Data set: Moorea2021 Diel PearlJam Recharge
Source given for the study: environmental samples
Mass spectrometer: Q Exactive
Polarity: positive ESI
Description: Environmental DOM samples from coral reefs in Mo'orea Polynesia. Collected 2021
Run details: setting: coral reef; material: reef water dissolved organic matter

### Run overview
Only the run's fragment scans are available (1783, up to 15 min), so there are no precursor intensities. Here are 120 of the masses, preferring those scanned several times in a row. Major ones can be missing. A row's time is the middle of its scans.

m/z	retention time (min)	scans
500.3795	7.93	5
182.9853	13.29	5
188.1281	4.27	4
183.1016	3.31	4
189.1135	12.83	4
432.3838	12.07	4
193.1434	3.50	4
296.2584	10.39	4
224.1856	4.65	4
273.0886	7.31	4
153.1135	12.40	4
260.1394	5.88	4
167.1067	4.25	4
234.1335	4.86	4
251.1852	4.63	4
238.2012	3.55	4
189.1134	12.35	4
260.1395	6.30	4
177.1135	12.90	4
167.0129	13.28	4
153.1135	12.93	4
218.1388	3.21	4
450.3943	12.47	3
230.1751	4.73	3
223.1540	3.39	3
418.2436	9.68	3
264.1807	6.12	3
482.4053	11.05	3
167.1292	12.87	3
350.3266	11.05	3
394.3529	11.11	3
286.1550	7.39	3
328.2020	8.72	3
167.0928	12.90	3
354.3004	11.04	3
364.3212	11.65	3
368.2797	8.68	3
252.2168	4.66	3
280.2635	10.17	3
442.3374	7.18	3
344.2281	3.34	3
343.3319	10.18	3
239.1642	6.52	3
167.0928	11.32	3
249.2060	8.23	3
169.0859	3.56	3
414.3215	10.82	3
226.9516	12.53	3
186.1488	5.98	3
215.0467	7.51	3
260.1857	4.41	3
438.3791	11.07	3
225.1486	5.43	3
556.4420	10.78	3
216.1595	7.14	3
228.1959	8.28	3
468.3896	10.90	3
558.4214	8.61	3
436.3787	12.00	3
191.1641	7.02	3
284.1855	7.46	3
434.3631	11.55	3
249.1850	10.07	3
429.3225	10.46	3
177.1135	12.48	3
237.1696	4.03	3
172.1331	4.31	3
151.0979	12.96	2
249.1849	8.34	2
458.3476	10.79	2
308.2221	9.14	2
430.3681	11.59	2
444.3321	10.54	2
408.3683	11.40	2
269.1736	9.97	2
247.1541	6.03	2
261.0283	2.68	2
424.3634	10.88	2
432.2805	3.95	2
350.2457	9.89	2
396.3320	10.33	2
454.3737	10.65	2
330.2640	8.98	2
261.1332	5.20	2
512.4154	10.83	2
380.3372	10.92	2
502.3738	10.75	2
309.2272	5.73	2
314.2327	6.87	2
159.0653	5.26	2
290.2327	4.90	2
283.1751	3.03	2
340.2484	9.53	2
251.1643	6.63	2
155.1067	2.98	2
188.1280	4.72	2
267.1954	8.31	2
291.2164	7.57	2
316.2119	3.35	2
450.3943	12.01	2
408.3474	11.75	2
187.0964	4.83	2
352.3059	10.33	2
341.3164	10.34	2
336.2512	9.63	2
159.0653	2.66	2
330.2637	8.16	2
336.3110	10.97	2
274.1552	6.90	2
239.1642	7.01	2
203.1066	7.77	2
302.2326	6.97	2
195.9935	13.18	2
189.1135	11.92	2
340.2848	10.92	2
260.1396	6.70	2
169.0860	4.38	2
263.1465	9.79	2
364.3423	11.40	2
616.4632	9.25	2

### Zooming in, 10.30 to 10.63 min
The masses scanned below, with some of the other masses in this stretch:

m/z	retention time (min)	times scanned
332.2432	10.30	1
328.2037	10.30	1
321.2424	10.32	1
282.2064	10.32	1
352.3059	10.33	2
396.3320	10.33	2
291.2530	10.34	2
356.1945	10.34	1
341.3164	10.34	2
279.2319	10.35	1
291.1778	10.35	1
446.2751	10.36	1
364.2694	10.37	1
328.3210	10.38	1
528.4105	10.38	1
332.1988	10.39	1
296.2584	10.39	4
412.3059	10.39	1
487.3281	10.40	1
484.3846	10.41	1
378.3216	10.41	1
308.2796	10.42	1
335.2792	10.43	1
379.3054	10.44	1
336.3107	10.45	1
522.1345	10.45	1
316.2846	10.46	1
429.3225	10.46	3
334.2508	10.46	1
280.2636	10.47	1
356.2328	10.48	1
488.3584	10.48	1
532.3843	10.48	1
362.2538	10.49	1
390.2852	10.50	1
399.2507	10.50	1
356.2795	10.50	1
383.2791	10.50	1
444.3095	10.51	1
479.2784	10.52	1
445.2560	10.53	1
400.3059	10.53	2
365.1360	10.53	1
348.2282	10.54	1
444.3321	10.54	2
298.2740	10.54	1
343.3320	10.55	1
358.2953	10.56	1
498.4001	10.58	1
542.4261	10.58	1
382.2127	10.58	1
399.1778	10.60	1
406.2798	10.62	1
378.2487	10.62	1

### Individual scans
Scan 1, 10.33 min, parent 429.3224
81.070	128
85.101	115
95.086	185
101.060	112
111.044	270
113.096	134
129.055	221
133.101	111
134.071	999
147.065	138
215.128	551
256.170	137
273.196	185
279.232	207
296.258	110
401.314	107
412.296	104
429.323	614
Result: Best ion formula, uncertain: C25H41N4O2+. This scan alone may not settle the call. Confidence 0.70.
Peaks:
  429.323 = precursor
  412.296 = C25H38N3O2+ (NH3 lost)
  296.258 = C18H34NO2+
  279.232 = C18H31O2+
  273.196 = C17H25N2O+
  256.170 = C17H22NO+
  134.071 = C7H8N3+
  133.101 = C10H13+
  113.096 = C7H13O+
  111.044 = C6H7O2+
  101.060 = C5H9O2+
  95.086 = C7H11+
  85.101 = C6H13+
  81.070 = C6H9+

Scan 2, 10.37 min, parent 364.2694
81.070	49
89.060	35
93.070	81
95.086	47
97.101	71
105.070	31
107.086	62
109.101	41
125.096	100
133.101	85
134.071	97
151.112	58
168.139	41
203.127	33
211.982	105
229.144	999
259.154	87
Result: Ion C18H38NO6+, likely [M+NH4]+ of C18H34O6; structure open. Some main peaks are unassigned, so the spectrum may be mixed.

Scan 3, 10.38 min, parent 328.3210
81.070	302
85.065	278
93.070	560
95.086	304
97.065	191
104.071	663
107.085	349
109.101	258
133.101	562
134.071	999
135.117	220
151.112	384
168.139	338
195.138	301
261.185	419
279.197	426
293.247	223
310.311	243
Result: Precursor loses H2O to 310.311. By mass alone: 109.101 C8H13+, 107.085 C8H11+, 104.071 C4H10NO2+, 97.065 C6H9O+, 95.086 C7H11+, 93.070 C7H9+, 85.065 C5H9O+, 81.070 C6H9+. No confident formula. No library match.

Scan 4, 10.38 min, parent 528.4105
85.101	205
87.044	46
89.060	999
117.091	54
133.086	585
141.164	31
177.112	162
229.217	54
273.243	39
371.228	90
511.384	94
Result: [M+NH4]+ of C26H54O9; a weak lead is CCCCCCCCCCOCCOCCOCCOCCOCCOCCOCCOCCO or something close to it. Confidence 0.70. Likely class: Organooxygen compounds.
Peaks:
  511.384 = C26H55O9+ (NH3 lost)
  371.228 = C16H35O9+
  229.217 = C14H29O2+
  177.112 = C8H17O4+
  133.086 = C6H13O3+
  117.091 = C6H13O2+
  89.060 = C4H9O2+
  87.044 = C4H7O2+
  85.101 = C6H13+

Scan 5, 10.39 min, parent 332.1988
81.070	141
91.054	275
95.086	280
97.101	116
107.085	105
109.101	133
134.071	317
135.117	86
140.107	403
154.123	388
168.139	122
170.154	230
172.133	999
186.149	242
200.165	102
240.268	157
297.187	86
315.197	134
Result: By mass alone: 172.133 C9H18NO2+, 170.154 C10H20NO+, 168.139 C10H18NO+, 154.123 C9H16NO+, 140.107 C8H14NO+, 135.117 C10H15+, 134.071 C7H8N3+, 109.101 C8H13+, 107.085 C8H11+, 97.101 C7H13+, 95.086 C7H11+, 91.054 C7H7+, 81.070 C6H9+. Commonly read as 91.054 (benzyl or tropylium), though other structures fit. No confident formula. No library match.

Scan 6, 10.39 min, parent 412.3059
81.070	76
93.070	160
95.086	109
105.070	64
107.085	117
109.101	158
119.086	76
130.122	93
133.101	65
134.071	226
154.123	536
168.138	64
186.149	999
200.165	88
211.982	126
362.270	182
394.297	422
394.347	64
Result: Ion C23H42NO5+, likely [M+H]+ of C23H41NO5; structure open. Confidence 0.93.
Peaks:
  394.297 = C23H40NO4+ (H2O lost)
  362.270 = C22H36NO3+
  200.165 = C11H22NO2+
  186.149 = C10H20NO2+
  168.138 = C10H18NO+
  154.123 = C9H16NO+
  133.101 = C10H13+
  130.122 = C7H16NO+
  119.086 = C9H11+
  109.101 = C8H13+
  107.085 = C8H11+
  105.070 = C8H9+
  95.086 = C7H11+
  93.070 = C7H9+
  81.070 = C6H9+

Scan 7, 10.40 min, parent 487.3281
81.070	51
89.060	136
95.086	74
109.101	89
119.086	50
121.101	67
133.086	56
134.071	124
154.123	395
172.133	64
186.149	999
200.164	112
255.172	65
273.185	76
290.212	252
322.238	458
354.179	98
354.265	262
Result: Best ion formula, uncertain: C27H43N4O4+. Confidence 0.81.
Peaks:
  322.238 = C19H32NO3+
  290.212 = C18H28NO2+
  273.185 = C18H25O2+
  200.164 = C11H22NO2+
  186.149 = C10H20NO2+
  172.133 = C9H18NO2+
  154.123 = C9H16NO+
  134.071 = C7H8N3+
  121.101 = C9H13+
  119.086 = C9H11+
  109.101 = C8H13+
  95.086 = C7H11+
  81.070 = C6H9+

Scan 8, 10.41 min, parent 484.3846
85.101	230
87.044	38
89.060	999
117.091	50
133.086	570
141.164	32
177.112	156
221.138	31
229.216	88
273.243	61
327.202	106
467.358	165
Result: [M+NH4]+ of C24H50O8; a weak lead is CCCCCCCCCCOCCOCCOCCOCCOCCOCCOCCO or something close to it. Confidence 0.66.
Peaks:
  467.358 = C24H51O8+ (NH3 lost)
  327.202 = C14H31O8+
  229.216 = C14H29O2+
  177.112 = C8H17O4+
  133.086 = C6H13O3+
  117.091 = C6H13O2+
  89.060 = C4H9O2+
  85.101 = C6H13+

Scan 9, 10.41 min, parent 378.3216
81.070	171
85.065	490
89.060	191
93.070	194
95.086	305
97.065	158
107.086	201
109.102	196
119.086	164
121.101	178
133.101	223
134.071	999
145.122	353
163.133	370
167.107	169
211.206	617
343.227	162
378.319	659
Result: By mass alone: 163.133 C8H19O3+, 145.122 C8H17O2+, 134.071 C7H8N3+, 133.101 C10H13+, 121.101 C9H13+, 119.086 C9H11+, 109.102 C8H13+, 107.086 C8H11+, 97.065 C6H9O+, 95.086 C7H11+, 93.070 C7H9+, 89.060 C4H9O2+, 85.065 C5H9O+, 81.070 C6H9+. Commonly read as 89.060 (polyethylene glycol unit), though other structures fit. No confident formula. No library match.

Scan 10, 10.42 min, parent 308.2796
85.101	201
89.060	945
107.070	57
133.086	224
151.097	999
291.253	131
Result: [M+NH4]+ of C16H34O4; a weak lead is 2-[2-(2-decoxyethoxy)ethoxy]ethanol, CCCCCCCCCCOCCOCCOCCO or something close to it. Confidence 0.56.
Peaks:
  291.253 = C16H35O4+ (NH3 lost)
  151.097 = C6H15O4+
  107.070 = C4H11O3+
  85.101 = C6H13+

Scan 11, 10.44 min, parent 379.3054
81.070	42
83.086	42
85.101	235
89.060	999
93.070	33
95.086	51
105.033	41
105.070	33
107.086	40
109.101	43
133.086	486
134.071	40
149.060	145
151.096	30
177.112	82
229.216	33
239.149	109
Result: Composition C20H43O6+; not identified further. Confidence 1.00.
Peaks:
  239.149 = C10H23O6+
  177.112 = C8H17O4+
  133.086 = C6H13O3+
  109.101 = C8H13+
  105.033 = C7H5O+
  95.086 = C7H11+
  89.060 = C4H9O2+
  85.101 = C6H13+
  83.086 = C6H11+
  81.070 = C6H9+

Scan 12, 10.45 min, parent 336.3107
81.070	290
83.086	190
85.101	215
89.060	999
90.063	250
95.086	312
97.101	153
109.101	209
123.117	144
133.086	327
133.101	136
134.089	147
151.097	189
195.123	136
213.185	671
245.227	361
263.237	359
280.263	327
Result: Ion C18H42NO4+, likely [M+NH4]+ of C18H38O4; structure open. Confidence 0.76.
Peaks:
  151.097 = C6H15O4+
  133.101 = C10H13+
  123.117 = C9H15+
  109.101 = C8H13+
  97.101 = C7H13+
  95.086 = C7H11+
  85.101 = C6H13+
  83.086 = C6H11+
  81.070 = C6H9+

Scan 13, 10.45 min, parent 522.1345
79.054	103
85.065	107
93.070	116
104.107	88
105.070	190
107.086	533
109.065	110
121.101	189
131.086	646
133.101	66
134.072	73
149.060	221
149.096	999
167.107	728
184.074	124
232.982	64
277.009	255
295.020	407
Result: By mass alone: 167.107 C10H15O2+, 149.096 C10H13O+, 134.072 C7H8N3+, 133.101 C10H13+, 131.086 C10H11+, 121.101 C9H13+, 109.065 C7H9O+, 107.086 C8H11+, 105.070 C8H9+, 104.107 C5H14NO+, 93.070 C7H9+, 85.065 C5H9O+, 79.054 C6H7+. Ranked ion formulas (unconfirmed): C21H21N7NaO8+ 0.09. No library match.

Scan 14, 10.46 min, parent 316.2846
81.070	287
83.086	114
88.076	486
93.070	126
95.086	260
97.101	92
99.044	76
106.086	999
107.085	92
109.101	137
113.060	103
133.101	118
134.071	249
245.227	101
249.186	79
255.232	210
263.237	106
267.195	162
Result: Composition C18H38NO3+; not identified further. This scan alone may not settle the call. Confidence 0.97.
Peaks:
  263.237 = C18H31O+ (2 H2O + NH3 lost)
  255.232 = C16H31O2+ (C2H7NO lost)
  245.227 = C18H29+
  133.101 = C10H13+
  113.060 = C6H9O2+
  109.101 = C8H13+
  107.085 = C8H11+
  106.086 = C4H12NO2+
  99.044 = C5H7O2+
  97.101 = C7H13+
  95.086 = C7H11+
  93.070 = C7H9+
  88.076 = C4H10NO+
  83.086 = C6H11+
  81.070 = C6H9+

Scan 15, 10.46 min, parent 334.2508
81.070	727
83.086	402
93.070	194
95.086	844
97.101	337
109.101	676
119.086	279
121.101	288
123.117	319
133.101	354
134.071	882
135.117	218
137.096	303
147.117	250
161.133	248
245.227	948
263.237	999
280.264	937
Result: By mass alone: 161.133 C12H17+, 147.117 C11H15+, 137.096 C9H13O+, 135.117 C10H15+, 134.071 C7H8N3+, 133.101 C10H13+, 123.117 C9H15+, 121.101 C9H13+, 119.086 C9H11+, 109.101 C8H13+, 97.101 C7H13+, 95.086 C7H11+, 93.070 C7H9+, 83.086 C6H11+, 81.070 C6H9+. No confident formula. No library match.

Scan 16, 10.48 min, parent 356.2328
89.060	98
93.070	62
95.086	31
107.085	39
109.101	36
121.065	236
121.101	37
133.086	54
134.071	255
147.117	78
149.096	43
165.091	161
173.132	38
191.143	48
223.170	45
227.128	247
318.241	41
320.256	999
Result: Precursor loses HCl to 320.256. By mass alone: 165.091 C10H13O2+, 147.117 C11H15+, 134.071 C7H8N3+, 133.086 C6H13O3+, 121.065 C8H9O+, 93.070 C7H9+, 89.060 C4H9O2+. No confident formula. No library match.

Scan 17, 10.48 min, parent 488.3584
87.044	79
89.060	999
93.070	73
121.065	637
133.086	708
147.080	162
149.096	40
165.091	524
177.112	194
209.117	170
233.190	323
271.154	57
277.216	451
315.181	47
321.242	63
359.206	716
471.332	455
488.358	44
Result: [M+NH4]+ of C26H46O7, probably CC(C)(C)CC(C)(C)c1ccc(OCCOCCOCCOCCOCCOCCO)cc1. Confidence 0.78.
Peaks:
  488.358 = precursor
  471.332 = C26H47O7+ (NH3 lost)
  359.206 = C18H31O7+
  315.181 = C16H27O6+
  271.154 = C14H23O5+
  233.190 = C16H25O+
  209.117 = C12H17O3+
  165.091 = C10H13O2+
  147.080 = C10H11O+
  121.065 = C8H9O+
  93.070 = C7H9+
  87.044 = C4H7O2+
Possible structures for C26H46O7 [M+NH4]+ (probability):
  0.78 CC(C)(C)CC(C)(C)c1ccc(OCCOCCOCCOCCOCCOCCO)cc1
  0.22 something else

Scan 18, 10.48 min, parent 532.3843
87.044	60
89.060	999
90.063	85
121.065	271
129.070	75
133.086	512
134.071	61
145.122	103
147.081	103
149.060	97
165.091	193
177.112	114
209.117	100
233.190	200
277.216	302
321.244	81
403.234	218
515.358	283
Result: [M+NH4]+ of C28H50O8, probably CC(C)(C)CC(C)(C)c1ccc(OCCOCCOCCOCCOCCOCCOCCO)cc1. Confidence 0.76. Likely class: Benzene and substituted derivatives.
Peaks:
  515.358 = C28H51O8+ (NH3 lost)
  403.234 = C20H35O8+
  277.216 = C18H29O2+
  233.190 = C16H25O+
  209.117 = C12H17O3+
  165.091 = C10H13O2+
  149.060 = C9H9O2+
  147.081 = C10H11O+
  145.122 = C8H17O2+
  129.070 = C10H9+
  121.065 = C8H9O+
  87.044 = C4H7O2+
Possible structures for C28H50O8 [M+NH4]+ (probability):
  0.76 CC(C)(C)CC(C)(C)c1ccc(OCCOCCOCCOCCOCCOCCOCCO)cc1
  0.24 something else

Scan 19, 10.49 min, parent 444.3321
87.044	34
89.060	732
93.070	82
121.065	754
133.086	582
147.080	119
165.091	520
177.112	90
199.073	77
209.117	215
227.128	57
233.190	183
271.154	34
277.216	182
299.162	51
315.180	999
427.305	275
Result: [M+NH4]+ of C24H42O6, probably CC(C)(C)CC(C)(C)c1ccc(OCCOCCOCCOCCOCCO)cc1. Confidence 0.76.
Peaks:
  427.305 = C24H43O6+ (NH3 lost)
  315.180 = C16H27O6+
  233.190 = C16H25O+
  227.128 = C12H19O4+
  209.117 = C12H17O3+
  165.091 = C10H13O2+
  147.080 = C10H11O+
  121.065 = C8H9O+
  93.070 = C7H9+
Possible structures for C24H42O6 [M+NH4]+ (probability):
  0.76 CC(C)(C)CC(C)(C)c1ccc(OCCOCCOCCOCCOCCO)cc1
  0.24 something else

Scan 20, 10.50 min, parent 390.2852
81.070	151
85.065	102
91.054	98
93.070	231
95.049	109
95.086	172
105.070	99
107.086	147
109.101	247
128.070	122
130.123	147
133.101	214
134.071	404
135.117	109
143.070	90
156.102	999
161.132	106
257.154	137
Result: Composition C20H40NO6+; not identified further. This scan alone may not settle the call. Confidence 0.96.
Peaks:
  161.132 = C12H17+
  156.102 = C8H14NO2+
  143.070 = C7H11O3+
  135.117 = C10H15+
  133.101 = C10H13+
  109.101 = C8H13+
  107.086 = C8H11+
  105.070 = C8H9+
  95.086 = C7H11+
  95.049 = C6H7O+
  93.070 = C7H9+
  91.054 = C7H7+
  85.065 = C5H9O+
  81.070 = C6H9+

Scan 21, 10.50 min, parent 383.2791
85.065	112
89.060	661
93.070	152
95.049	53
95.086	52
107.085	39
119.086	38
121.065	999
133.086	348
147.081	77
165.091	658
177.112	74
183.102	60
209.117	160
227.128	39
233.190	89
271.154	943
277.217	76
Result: Composition C22H39O5+; not identified further. Confidence 1.00.
Peaks:
  277.217 = C18H29O2+
  271.154 = C14H23O5+
  233.190 = C16H25O+
  209.117 = C12H17O3+
  183.102 = C10H15O3+
  165.091 = C10H13O2+
  147.081 = C10H11O+
  121.065 = C8H9O+
  95.086 = C7H11+
  95.049 = C6H7O+
  93.070 = C7H9+
  85.065 = C5H9O+

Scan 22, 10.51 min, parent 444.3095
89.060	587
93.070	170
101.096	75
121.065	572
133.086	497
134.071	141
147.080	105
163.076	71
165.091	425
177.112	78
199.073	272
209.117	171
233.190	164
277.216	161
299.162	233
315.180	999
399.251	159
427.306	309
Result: Best ion formula, uncertain: C20H47NO7P+. This scan alone may not settle the call. Confidence 0.82.
Peaks:
  399.251 = C18H40O7P+ (C2H7N lost)
  299.162 = C12H28O6P+
  277.216 = C18H29O2+
  233.190 = C16H25O+
  209.117 = C12H17O3+
  199.073 = C6H16O5P+
  177.112 = C8H17O4+
  165.091 = C10H13O2+
  163.076 = C10H11O2+
  147.080 = C10H11O+
  133.086 = C6H13O3+
  121.065 = C8H9O+
  101.096 = C6H13O+
  93.070 = C7H9+
  89.060 = C4H9O2+

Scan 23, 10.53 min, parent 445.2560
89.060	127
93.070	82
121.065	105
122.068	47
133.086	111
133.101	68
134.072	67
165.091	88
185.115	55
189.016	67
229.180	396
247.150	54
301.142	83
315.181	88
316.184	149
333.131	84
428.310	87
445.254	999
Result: Ion C24H38NaO6+, likely [M+Na]+ of C24H38O6; structure open. This scan alone may not settle the call. Confidence 0.82.
Peaks:
  445.254 = precursor
  333.131 = C16H22NaO6+
  315.181 = C16H27O6+
  301.142 = C16H22NaO4+
  229.180 = C13H25O3+
  189.016 = C8H6NaO4+
  185.115 = C8H18NaO3+
  165.091 = C10H13O2+
  134.072 = C9H10O+•
  133.101 = C10H13+
  121.065 = C8H9O+
  93.070 = C7H9+

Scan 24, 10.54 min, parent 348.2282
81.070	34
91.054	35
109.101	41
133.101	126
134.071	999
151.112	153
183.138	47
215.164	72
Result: Formula only (level 4): C19H29N3O3, [M+H]+.
Peaks:
  215.164 = C12H23O3+
  183.138 = C11H19O2+
  151.112 = C10H15O+
  134.071 = C7H8N3+
  133.101 = C10H13+
  109.101 = C8H13+

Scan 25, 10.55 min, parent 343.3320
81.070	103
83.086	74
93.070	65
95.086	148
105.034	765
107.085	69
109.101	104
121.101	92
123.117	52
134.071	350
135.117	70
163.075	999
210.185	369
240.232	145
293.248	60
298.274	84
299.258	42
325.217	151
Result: By mass alone: 135.117 C10H15+, 134.071 C7H8N3+, 123.117 C9H15+, 121.101 C9H13+, 109.101 C8H13+, 107.085 C8H11+, 95.086 C7H11+, 93.070 C7H9+, 83.086 C6H11+, 81.070 C6H9+. Ranked ion formulas (unconfirmed): C20H43N2O2+ 0.30. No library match.

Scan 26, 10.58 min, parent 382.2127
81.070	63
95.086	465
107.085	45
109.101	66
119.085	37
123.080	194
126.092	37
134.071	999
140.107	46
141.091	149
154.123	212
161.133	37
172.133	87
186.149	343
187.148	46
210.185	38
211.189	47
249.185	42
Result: Ranked ion formulas (unconfirmed): C22H28N3O3+ 0.82. If right, neutral C22H27N3O3, [M+H]+. Assuming C22H28N3O3+: peaks explained: 249.185 C16H25O2+, 187.148 C14H19+, 186.149 C10H20NO2+, 172.133 C9H18NO2+, 154.123 C9H16NO+, 141.091 C8H13O2+, 140.107 C8H14NO+, 134.071 C7H8N3+, 123.080 C8H11O+, 109.101 C8H13+, 107.085 C8H11+, 95.086 C7H11+, 81.070 C6H9+. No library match.

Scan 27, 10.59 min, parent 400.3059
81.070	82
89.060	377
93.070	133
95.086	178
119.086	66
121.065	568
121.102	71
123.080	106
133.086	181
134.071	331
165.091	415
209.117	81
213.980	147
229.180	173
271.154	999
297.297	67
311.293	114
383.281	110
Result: [M+NH4]+ of C22H38O5; a weak lead is Triton X-45(n=4), CC(C)(C)CC(C)(C)c1ccc(OCCOCCOCCOCCO)cc1 or something close to it. Confidence 0.51.
Peaks:
  271.154 = C14H23O5+
  229.180 = C13H25O3+
  209.117 = C12H17O3+
  165.091 = C10H13O2+
  123.080 = C8H11O+
  121.102 = C9H13+
  121.065 = C8H9O+
  119.086 = C9H11+
  95.086 = C7H11+
  93.070 = C7H9+
  81.070 = C6H9+
Possible structures for C22H38O5 [M+NH4]+ (probability):
  0.35 Triton X-45(n=4), CC(C)(C)CC(C)(C)c1ccc(OCCOCCOCCOCCO)cc1
  0.65 something else

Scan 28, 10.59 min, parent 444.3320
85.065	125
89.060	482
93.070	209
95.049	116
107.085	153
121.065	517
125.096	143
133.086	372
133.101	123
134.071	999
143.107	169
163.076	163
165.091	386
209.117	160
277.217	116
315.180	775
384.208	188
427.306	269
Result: Best ion formula, uncertain: C24H46NO6+. Confidence 0.89.
Peaks:
  427.306 = C24H43O6+ (NH3 lost)
  315.180 = C16H27O6+
  209.117 = C12H17O3+
  165.091 = C10H13O2+
  163.076 = C10H11O2+
  143.107 = C8H15O2+
  133.101 = C10H13+
  125.096 = C8H13O+
  121.065 = C8H9O+
  107.085 = C8H11+
  95.049 = C6H7O+
  93.070 = C7H9+
  85.065 = C5H9O+

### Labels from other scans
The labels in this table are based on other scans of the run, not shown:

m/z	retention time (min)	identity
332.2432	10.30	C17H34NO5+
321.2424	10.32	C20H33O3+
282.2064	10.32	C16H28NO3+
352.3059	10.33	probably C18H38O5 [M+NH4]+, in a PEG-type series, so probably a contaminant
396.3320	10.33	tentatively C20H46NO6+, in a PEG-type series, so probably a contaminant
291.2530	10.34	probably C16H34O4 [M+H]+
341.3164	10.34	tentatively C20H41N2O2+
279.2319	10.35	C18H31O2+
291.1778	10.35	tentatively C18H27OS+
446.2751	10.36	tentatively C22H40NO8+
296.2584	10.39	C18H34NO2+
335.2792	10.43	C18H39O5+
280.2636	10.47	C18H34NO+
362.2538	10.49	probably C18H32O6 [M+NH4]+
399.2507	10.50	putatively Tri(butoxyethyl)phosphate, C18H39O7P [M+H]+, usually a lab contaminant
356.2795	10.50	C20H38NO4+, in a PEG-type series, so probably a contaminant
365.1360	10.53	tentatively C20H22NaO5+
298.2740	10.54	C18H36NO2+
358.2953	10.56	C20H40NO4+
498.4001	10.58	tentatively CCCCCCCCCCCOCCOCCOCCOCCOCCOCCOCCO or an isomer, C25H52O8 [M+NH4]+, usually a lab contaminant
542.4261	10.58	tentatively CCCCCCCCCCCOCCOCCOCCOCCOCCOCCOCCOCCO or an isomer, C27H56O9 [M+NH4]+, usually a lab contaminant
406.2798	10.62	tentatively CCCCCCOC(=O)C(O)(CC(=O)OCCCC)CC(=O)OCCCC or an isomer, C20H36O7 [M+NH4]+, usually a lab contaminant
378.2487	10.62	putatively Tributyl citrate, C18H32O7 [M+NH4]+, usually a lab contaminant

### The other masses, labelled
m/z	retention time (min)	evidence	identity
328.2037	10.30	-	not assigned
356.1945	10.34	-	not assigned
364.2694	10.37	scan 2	probably C18H34O6 [M+NH4]+ (the spectrum may be mixed)
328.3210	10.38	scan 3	not assigned
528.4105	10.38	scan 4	tentatively CCCCCCCCCCOCCOCCOCCOCCOCCOCCOCCOCCO or an isomer, C26H54O9 [M+NH4]+, usually a lab contaminant
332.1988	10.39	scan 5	not assigned
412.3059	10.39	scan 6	probably C23H41NO5 [M+H]+
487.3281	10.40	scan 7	tentatively C27H43N4O4+
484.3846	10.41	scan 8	tentatively CCCCCCCCCCOCCOCCOCCOCCOCCOCCOCCO or an isomer, C24H50O8 [M+NH4]+, usually a lab contaminant
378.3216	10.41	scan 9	not assigned
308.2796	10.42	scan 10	tentatively 2-[2-(2-decoxyethoxy)ethoxy]ethanol or an isomer, C16H34O4 [M+NH4]+, usually a lab contaminant
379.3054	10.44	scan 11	C20H43O6+
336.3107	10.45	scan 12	probably C18H38O4 [M+NH4]+, in a PEG-type series, so probably a contaminant
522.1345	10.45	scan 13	not assigned
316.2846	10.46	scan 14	probably C18H38NO3+
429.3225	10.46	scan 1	tentatively C25H41N4O2+
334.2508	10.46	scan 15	not assigned
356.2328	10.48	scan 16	not assigned
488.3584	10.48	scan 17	likely CC(C)(C)CC(C)(C)c1ccc(OCCOCCOCCOCCOCCOCCO)cc1, C26H46O7 [M+NH4]+, usually a lab contaminant
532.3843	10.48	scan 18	likely CC(C)(C)CC(C)(C)c1ccc(OCCOCCOCCOCCOCCOCCOCCO)cc1, C28H50O8 [M+NH4]+, usually a lab contaminant
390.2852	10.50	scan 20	probably C20H40NO6+
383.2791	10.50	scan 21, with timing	probably [M+H]+ of the molecule that gives 400.3059 (tentatively Triton X-45(n=4) or an isomer), usually a lab contaminant
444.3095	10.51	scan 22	tentatively C20H47NO7P+
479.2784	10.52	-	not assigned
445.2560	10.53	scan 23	probably C24H38O6 [M+Na]+
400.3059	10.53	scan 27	tentatively Triton X-45(n=4) or an isomer, C22H38O5 [M+NH4]+, usually a lab contaminant
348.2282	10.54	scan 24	probably C19H29N3O3 [M+H]+
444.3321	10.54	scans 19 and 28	likely CC(C)(C)CC(C)(C)c1ccc(OCCOCCOCCOCCOCCO)cc1, C24H42O6 [M+NH4]+, usually a lab contaminant
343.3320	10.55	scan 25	not assigned
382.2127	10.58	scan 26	not assigned
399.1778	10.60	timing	probably [M+K]+ of the molecule that gives 378.2487 (putatively Tributyl citrate), usually a lab contaminant

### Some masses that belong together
- At 10.53 min, 2 masses probably come from one molecule, tentatively Triton X-45(n=4) or an isomer (C22H38O5), usually a lab contaminant: 400.3059 [M+NH4]+ and 383.2791 [M+H]+.
- At 10.62 min, 2 masses probably come from one molecule, putatively Tributyl citrate (C18H32O7), usually a lab contaminant: 378.2487 [M+NH4]+ and 399.1778 [M+K]+.